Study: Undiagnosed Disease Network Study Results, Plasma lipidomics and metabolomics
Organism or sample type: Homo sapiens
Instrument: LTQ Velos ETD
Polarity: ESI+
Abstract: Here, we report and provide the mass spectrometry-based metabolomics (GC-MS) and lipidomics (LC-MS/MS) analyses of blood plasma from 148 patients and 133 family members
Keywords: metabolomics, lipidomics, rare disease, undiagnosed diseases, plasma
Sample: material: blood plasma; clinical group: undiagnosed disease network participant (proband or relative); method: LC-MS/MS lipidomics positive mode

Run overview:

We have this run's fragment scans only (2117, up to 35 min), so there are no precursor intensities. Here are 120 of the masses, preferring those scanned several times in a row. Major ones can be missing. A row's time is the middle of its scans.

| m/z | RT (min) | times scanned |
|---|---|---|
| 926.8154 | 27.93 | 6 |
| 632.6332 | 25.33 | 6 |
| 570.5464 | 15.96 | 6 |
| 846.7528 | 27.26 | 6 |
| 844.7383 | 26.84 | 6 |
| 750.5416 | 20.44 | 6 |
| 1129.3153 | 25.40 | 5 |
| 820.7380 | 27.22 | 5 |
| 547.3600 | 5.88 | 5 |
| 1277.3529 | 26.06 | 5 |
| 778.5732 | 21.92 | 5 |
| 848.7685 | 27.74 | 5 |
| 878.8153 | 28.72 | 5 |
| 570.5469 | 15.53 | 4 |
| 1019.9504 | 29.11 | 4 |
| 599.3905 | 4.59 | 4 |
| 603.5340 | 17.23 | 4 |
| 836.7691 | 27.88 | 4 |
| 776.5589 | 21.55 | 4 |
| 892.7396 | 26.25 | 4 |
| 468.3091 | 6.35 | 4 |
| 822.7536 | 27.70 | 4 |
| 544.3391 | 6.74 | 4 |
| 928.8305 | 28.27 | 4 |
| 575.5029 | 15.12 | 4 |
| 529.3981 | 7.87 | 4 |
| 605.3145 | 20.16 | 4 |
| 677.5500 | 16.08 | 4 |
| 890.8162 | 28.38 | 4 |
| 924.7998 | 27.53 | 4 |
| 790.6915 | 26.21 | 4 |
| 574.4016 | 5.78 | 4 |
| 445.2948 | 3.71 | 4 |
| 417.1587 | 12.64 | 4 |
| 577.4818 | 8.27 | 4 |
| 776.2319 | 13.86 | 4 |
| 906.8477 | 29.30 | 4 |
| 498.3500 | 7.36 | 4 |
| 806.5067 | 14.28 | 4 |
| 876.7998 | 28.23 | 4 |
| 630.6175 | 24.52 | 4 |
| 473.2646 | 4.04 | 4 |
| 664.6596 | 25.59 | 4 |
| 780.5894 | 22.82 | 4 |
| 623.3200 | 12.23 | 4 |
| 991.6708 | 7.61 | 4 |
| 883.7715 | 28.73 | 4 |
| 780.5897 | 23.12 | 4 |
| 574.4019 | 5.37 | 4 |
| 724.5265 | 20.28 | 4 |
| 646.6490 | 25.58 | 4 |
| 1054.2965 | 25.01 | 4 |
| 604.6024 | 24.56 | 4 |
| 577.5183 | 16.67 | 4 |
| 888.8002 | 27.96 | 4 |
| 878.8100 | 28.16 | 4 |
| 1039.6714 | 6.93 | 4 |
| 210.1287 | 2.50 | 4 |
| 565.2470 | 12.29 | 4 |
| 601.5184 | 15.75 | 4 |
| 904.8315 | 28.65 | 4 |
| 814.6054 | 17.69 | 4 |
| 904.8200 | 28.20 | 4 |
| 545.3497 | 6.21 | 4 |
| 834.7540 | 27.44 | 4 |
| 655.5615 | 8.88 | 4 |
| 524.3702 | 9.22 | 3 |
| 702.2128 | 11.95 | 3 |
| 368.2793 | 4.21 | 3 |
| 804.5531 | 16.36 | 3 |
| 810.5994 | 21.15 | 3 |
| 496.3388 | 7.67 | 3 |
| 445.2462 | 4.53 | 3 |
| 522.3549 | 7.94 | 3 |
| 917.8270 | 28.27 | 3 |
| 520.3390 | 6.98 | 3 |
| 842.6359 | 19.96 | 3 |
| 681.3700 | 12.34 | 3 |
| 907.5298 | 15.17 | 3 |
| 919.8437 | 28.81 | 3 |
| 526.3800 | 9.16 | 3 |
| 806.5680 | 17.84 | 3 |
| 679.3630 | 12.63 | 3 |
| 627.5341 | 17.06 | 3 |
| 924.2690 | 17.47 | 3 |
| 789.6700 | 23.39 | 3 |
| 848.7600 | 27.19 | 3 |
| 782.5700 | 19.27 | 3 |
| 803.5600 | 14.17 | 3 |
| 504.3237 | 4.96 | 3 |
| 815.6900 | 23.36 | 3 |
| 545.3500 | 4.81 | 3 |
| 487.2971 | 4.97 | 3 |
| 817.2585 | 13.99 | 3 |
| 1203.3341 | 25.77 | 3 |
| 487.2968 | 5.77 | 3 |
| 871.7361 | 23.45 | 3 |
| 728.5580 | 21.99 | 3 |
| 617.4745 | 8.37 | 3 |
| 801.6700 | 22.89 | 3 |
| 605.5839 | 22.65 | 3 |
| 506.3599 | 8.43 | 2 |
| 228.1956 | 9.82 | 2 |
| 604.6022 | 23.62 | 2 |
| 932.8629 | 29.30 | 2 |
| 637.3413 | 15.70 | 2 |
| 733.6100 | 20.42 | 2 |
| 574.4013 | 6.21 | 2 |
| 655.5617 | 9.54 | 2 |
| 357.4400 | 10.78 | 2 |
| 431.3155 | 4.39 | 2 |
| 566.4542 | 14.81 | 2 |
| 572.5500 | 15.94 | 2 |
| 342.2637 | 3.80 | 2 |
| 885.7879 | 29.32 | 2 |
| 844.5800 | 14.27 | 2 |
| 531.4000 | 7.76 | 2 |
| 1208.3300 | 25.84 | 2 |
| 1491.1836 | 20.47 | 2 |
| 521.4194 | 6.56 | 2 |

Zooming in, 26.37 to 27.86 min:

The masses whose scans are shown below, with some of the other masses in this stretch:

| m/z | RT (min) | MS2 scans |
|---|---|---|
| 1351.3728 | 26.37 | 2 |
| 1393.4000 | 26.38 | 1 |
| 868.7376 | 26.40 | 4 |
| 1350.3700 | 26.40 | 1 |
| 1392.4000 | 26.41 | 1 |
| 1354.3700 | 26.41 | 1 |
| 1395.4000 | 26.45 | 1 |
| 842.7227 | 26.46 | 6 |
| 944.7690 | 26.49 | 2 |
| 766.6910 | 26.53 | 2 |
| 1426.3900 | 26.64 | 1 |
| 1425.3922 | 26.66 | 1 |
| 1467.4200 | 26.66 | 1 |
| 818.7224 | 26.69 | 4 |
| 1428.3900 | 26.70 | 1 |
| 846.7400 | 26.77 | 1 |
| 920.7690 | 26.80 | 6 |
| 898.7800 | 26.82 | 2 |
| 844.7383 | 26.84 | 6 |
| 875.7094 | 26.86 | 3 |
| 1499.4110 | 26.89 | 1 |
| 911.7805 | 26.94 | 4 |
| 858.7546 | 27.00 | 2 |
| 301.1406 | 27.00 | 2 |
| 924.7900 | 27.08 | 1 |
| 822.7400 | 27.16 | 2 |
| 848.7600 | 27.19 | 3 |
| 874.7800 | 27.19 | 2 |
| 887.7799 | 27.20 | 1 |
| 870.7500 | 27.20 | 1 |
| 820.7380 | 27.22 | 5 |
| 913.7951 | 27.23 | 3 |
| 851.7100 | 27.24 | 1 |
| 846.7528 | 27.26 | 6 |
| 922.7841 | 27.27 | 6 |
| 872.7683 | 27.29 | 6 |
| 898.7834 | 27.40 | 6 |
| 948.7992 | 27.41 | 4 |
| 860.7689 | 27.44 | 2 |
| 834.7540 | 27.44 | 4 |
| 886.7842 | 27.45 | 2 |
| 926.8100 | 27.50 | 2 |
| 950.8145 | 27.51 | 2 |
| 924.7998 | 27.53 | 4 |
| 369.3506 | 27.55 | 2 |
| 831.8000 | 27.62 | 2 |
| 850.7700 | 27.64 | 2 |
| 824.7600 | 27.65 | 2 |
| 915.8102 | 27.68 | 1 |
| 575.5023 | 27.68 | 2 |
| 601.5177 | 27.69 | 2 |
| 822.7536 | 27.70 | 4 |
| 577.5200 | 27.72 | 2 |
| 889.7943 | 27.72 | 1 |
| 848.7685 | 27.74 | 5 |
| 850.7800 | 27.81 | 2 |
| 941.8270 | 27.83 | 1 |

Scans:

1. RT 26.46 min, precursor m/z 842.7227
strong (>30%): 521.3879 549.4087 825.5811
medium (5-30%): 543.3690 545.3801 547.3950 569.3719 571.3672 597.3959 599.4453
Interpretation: Ion formula C53H96NO6+; adduct and structure open. This scan alone may not settle the call. Some main peaks are unassigned, so the spectrum may be mixed.

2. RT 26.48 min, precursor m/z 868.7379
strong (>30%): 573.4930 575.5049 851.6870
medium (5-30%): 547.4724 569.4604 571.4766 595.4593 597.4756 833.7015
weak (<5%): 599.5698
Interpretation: Ion formula C55H98NO6+; adduct and structure open.

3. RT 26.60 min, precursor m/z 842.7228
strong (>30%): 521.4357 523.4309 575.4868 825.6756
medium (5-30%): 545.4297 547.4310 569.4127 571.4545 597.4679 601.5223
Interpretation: Best ion formula, uncertain: C53H96NO6+. Some main peaks are unassigned, so the spectrum may be mixed.

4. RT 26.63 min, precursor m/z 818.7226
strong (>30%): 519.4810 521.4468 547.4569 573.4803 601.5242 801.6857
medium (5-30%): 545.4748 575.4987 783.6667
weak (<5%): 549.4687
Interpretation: Ion formula C51H96NO6+; adduct and structure open.

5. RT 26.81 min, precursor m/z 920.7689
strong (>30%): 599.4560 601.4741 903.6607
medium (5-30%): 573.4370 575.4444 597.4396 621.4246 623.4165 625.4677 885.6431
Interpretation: Best ion formula, uncertain: C59H102NO6+.

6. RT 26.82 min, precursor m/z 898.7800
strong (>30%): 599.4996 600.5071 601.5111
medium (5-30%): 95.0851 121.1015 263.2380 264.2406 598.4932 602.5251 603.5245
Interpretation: Fragments with one fitting formula: 121.1015 C9H13+, 95.0851 C7H11+.

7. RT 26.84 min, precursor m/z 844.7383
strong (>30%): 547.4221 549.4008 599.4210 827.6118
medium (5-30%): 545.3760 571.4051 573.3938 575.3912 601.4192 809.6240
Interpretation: Best ion formula, uncertain: C53H98NO6+. Some main peaks are unassigned, so the spectrum may be mixed.

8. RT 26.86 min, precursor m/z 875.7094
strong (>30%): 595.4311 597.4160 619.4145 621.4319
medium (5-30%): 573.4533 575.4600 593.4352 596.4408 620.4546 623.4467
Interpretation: Ion formula C55H96NaO6+; adduct and structure open. This scan alone may not settle the call.

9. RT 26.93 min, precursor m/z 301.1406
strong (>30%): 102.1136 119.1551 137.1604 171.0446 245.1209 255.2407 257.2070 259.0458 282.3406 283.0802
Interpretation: Ion formula C16H22NaO4+; adduct and structure open. This ion alone may not settle the call.

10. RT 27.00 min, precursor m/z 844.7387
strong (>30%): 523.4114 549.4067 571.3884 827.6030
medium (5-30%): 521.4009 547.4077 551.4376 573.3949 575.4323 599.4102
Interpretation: Best ion formula, uncertain: C53H98NO6+. Some main peaks are unassigned, so the spectrum may be mixed.

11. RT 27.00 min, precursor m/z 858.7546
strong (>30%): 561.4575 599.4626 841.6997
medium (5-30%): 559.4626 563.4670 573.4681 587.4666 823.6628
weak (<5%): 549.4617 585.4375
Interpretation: Best ion formula, uncertain: C54H100NO6+. This scan alone may not settle the call. Some main peaks are unassigned, so the spectrum may be mixed.

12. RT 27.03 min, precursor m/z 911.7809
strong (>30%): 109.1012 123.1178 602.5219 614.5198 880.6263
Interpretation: Best ion formula, uncertain: C57H103N2O6+. This ion alone may not settle the call. Estimated probability 0.87.
Peaks: 109.1012 C8H13+ | 123.1178 C9H15+

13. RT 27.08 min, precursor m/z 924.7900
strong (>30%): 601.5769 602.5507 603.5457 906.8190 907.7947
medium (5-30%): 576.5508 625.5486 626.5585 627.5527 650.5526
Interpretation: Ion formula C59H104NO6+; adduct and structure open. The selected precursor is its M+2 isotope peak.

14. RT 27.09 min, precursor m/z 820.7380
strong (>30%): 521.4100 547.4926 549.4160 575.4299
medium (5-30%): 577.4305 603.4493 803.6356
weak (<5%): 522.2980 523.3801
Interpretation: Best ion formula, uncertain: C51H98NO6+. Some main peaks are unassigned, so the spectrum may be mixed.

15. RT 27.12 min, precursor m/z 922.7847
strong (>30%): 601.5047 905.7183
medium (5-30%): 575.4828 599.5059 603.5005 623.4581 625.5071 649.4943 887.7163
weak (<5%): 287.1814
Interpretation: Ion formula C59H104NO6+; adduct and structure open. Estimated probability 0.98. Class: Glycerolipids. This scan alone may not settle the call.
Peaks: 575.4828 C40H63O2+ | 599.5059 C39H67O4+ | 601.5047 C38H67NO4+• | 603.5005 C38H67O5+ | 625.5071 C40H67NO4+•

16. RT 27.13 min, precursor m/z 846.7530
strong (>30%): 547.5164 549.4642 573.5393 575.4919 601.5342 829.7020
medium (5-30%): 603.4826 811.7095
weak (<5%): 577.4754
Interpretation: Best ion formula, uncertain: C53H100NO6+.

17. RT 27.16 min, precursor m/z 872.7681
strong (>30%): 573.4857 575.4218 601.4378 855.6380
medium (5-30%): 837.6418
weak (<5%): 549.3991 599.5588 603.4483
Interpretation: Best ion formula, uncertain: C55H102NO6+. Some main peaks are unassigned, so the spectrum may be mixed.

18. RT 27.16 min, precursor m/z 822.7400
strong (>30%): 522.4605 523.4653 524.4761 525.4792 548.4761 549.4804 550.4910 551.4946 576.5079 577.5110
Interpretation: No confident match or formula.

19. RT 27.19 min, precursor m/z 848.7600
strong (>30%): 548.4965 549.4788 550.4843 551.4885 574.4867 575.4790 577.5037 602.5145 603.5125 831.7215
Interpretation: Ion formula C53H100NO6+; adduct and structure open. The selected precursor is its M+2 isotope peak.

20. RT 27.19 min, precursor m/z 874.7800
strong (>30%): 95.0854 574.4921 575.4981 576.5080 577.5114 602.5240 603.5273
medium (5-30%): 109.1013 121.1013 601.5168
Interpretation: Ion formula C55H104NO6+; adduct and structure open.

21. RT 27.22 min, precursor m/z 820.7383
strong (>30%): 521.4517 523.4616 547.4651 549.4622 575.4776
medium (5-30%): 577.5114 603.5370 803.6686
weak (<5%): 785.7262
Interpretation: Ion formula C51H98NO6+; adduct and structure open. Some main peaks are unassigned, so the spectrum may be mixed.

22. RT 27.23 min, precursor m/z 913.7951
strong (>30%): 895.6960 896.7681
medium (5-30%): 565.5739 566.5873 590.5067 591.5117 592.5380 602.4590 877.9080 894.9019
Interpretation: Best ion formula, uncertain: C57H105N2O6+. This ion alone may not settle the call.

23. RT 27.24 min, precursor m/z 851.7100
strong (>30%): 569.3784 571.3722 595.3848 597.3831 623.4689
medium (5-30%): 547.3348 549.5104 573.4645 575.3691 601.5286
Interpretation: Best ion formula, uncertain: C53H96NaO6+. This scan alone may not settle the call.

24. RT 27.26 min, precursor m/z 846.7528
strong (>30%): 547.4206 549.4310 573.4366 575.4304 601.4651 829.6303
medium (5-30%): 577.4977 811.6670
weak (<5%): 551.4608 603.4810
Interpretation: Ion formula C53H100NO6+; adduct and structure open. This scan alone may not settle the call. Some main peaks are unassigned, so the spectrum may be mixed.

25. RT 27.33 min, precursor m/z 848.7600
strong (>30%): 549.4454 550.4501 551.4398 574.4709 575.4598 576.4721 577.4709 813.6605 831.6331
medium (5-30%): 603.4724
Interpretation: Best ion formula, uncertain: C53H100NO6+. The selected precursor is its M+2 isotope peak.

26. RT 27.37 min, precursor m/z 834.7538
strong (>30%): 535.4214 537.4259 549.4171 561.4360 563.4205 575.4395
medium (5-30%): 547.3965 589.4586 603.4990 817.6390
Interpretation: Best ion formula, uncertain: C52H100NO6+. Some main peaks are unassigned, so the spectrum may be mixed.

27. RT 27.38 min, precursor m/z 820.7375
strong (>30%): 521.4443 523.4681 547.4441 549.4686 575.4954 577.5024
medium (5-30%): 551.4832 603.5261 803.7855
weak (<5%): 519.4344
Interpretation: Ion formula C51H98NO6+; adduct and structure open.

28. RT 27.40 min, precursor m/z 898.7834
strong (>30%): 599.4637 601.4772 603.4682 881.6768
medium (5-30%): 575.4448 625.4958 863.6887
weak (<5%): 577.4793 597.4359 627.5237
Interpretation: Best ion formula, uncertain: C57H104NO6+. Some main peaks are unassigned, so the spectrum may be mixed.

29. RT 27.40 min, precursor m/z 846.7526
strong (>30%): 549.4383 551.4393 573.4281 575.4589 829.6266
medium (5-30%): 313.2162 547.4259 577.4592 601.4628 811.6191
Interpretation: Ion formula C53H100NO6+; adduct and structure open. This scan alone may not settle the call. Some main peaks are unassigned, so the spectrum may be mixed.

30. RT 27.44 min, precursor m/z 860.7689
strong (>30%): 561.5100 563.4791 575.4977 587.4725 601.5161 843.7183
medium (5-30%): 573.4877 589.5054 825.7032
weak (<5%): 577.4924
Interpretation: Ion formula C54H102NO6+; adduct and structure open. This scan alone may not settle the call. Some main peaks are unassigned, so the spectrum may be mixed.

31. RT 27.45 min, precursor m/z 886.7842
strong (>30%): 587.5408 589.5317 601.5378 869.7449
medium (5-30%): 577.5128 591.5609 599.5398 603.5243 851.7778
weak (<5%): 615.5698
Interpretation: Ion formula C56H104NO6+; adduct and structure open. This scan alone may not settle the call.

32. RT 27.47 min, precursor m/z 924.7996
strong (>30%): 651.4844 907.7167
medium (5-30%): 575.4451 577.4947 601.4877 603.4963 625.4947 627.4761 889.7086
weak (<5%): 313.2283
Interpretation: Best ion formula, uncertain: C59H106NO6+. Some main peaks are unassigned, so the spectrum may be mixed.

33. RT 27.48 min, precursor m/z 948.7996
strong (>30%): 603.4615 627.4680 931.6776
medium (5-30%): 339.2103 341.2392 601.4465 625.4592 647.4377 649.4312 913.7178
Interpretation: Best ion formula, uncertain: C61H106NO6+.

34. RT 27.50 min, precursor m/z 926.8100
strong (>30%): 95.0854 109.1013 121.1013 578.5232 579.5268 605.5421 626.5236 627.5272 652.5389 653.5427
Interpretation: Best ion formula, uncertain: C59H106NO6+. The selected precursor is its M+2 isotope peak.

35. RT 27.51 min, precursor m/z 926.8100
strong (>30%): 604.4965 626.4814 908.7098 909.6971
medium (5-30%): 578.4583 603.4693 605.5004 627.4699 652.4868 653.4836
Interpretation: Best ion formula, uncertain: C59H106NO6+. The selected precursor is its M+2 isotope peak.

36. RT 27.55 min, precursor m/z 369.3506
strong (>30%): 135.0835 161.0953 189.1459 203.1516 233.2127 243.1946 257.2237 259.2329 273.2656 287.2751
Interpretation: Ion formula C27H45+; adduct and structure open. This scan alone may not settle the call. Some main peaks are unassigned, so the spectrum may be mixed.

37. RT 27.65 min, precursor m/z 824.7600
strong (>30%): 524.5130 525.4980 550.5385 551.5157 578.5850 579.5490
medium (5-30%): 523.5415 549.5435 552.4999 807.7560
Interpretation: Best ion formula, uncertain: C51H100NO6+. The selected precursor is its M+2 isotope peak.

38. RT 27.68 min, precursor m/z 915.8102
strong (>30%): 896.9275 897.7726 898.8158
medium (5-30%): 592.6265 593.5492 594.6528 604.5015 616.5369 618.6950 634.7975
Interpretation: Best ion formula, uncertain: C57H107N2O6+. This ion alone may not settle the call.

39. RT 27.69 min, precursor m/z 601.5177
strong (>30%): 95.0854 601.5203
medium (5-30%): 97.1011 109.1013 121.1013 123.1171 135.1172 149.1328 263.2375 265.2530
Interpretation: Best ion formula, uncertain: C39H69O4+. Estimated probability 0.85.
Peaks: 95.0854 C7H11+ | 97.1011 C7H13+ | 109.1013 C8H13+ | 121.1013 C9H13+ | 123.1171 C9H15+ | 135.1172 C10H15+ | 149.1328 C11H17+ | 263.2375 C18H31O+ | 265.2530 C18H33O+ | 601.5203 C39H69O4+ (precursor)

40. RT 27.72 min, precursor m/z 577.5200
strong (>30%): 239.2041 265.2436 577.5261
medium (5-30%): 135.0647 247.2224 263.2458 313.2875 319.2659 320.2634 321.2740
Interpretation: No confident match or formula.

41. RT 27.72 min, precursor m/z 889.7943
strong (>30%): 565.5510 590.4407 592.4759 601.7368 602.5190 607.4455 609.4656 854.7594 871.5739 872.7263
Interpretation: Best ion formula, uncertain: C55H105N2O6+. This ion alone may not settle the call.

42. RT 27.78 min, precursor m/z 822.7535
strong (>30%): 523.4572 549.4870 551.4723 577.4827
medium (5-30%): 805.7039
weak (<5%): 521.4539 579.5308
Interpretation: Ion C51H100NO6+, likely [M+NH4]+ of C51H96O6; structure open.

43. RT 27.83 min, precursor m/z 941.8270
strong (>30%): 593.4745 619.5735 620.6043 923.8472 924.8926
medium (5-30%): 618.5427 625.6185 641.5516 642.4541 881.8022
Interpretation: Best ion formula, uncertain: C59H109N2O6+. This ion alone may not settle the call.

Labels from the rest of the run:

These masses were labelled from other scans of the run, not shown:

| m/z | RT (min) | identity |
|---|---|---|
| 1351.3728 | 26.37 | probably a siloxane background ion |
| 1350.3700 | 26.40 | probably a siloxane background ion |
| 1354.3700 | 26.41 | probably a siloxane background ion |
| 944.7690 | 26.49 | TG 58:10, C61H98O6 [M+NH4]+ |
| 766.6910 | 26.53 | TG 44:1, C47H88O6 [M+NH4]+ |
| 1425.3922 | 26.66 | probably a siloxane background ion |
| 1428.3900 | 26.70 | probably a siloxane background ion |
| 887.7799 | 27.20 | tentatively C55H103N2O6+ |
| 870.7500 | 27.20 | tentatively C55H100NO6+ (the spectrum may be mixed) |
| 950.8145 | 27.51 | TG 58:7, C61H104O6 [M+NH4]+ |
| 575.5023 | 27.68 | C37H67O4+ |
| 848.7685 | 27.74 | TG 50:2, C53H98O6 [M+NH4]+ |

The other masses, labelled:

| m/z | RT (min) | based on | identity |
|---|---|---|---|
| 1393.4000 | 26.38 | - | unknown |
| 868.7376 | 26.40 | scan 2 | probably C55H98NO6+ |
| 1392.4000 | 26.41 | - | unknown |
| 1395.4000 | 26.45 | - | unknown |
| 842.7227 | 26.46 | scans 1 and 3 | probably C53H96NO6+ (the spectrum may be mixed) |
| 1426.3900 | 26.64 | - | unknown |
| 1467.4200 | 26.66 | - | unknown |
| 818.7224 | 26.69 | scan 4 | probably C51H96NO6+ |
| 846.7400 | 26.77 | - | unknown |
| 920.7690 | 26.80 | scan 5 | tentatively C59H102NO6+ |
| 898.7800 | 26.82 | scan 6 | unknown |
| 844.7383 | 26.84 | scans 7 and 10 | tentatively C53H98NO6+ (the spectrum may be mixed) |
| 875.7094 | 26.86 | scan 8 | probably C55H96NaO6+ |
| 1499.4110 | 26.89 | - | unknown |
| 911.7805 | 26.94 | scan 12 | tentatively C57H103N2O6+ |
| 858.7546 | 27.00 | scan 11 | tentatively C54H100NO6+ (the spectrum may be mixed) |
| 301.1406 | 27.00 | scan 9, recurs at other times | probably C16H22NaO4+ (perhaps background, or a peak's tail) |
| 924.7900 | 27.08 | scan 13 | perhaps an isotope peak of C59H104NO6+ |
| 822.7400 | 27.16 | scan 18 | unknown |
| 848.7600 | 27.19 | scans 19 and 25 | perhaps an isotope peak of C53H100NO6+ |
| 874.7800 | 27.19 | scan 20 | probably C55H104NO6+ |
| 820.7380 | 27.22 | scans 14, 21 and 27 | tentatively C51H98NO6+ (the spectrum may be mixed) |
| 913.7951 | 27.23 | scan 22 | tentatively C57H105N2O6+ |
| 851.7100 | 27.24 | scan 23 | tentatively C53H96NaO6+ |
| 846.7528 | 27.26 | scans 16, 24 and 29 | tentatively C53H100NO6+ |
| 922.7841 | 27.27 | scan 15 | probably C59H104NO6+ |
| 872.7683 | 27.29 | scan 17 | tentatively C55H102NO6+ (the spectrum may be mixed) |
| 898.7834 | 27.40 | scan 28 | tentatively C57H104NO6+ (the spectrum may be mixed) |
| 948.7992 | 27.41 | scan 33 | tentatively C61H106NO6+ |
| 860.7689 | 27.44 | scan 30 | probably C54H102NO6+ (the spectrum may be mixed) |
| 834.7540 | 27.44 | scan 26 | tentatively C52H100NO6+ (the spectrum may be mixed) |
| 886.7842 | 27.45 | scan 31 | probably C56H104NO6+ |
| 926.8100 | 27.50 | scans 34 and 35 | perhaps an isotope peak of C59H106NO6+ |
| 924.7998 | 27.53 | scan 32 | tentatively C59H106NO6+ (the spectrum may be mixed) |
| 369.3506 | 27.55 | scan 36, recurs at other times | probably C27H45+ (the spectrum may be mixed) (perhaps background, or a peak's tail) |
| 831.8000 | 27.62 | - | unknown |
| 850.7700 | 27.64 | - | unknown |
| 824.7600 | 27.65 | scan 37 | perhaps an isotope peak of C51H100NO6+ |
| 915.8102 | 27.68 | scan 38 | tentatively C57H107N2O6+ |
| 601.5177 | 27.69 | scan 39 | tentatively C39H69O4+ |
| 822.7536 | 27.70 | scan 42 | probably C51H96O6 [M+NH4]+ |
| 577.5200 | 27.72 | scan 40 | unknown |
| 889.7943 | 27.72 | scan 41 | tentatively C55H105N2O6+ |
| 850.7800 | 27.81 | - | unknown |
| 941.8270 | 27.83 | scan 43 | tentatively C59H109N2O6+ |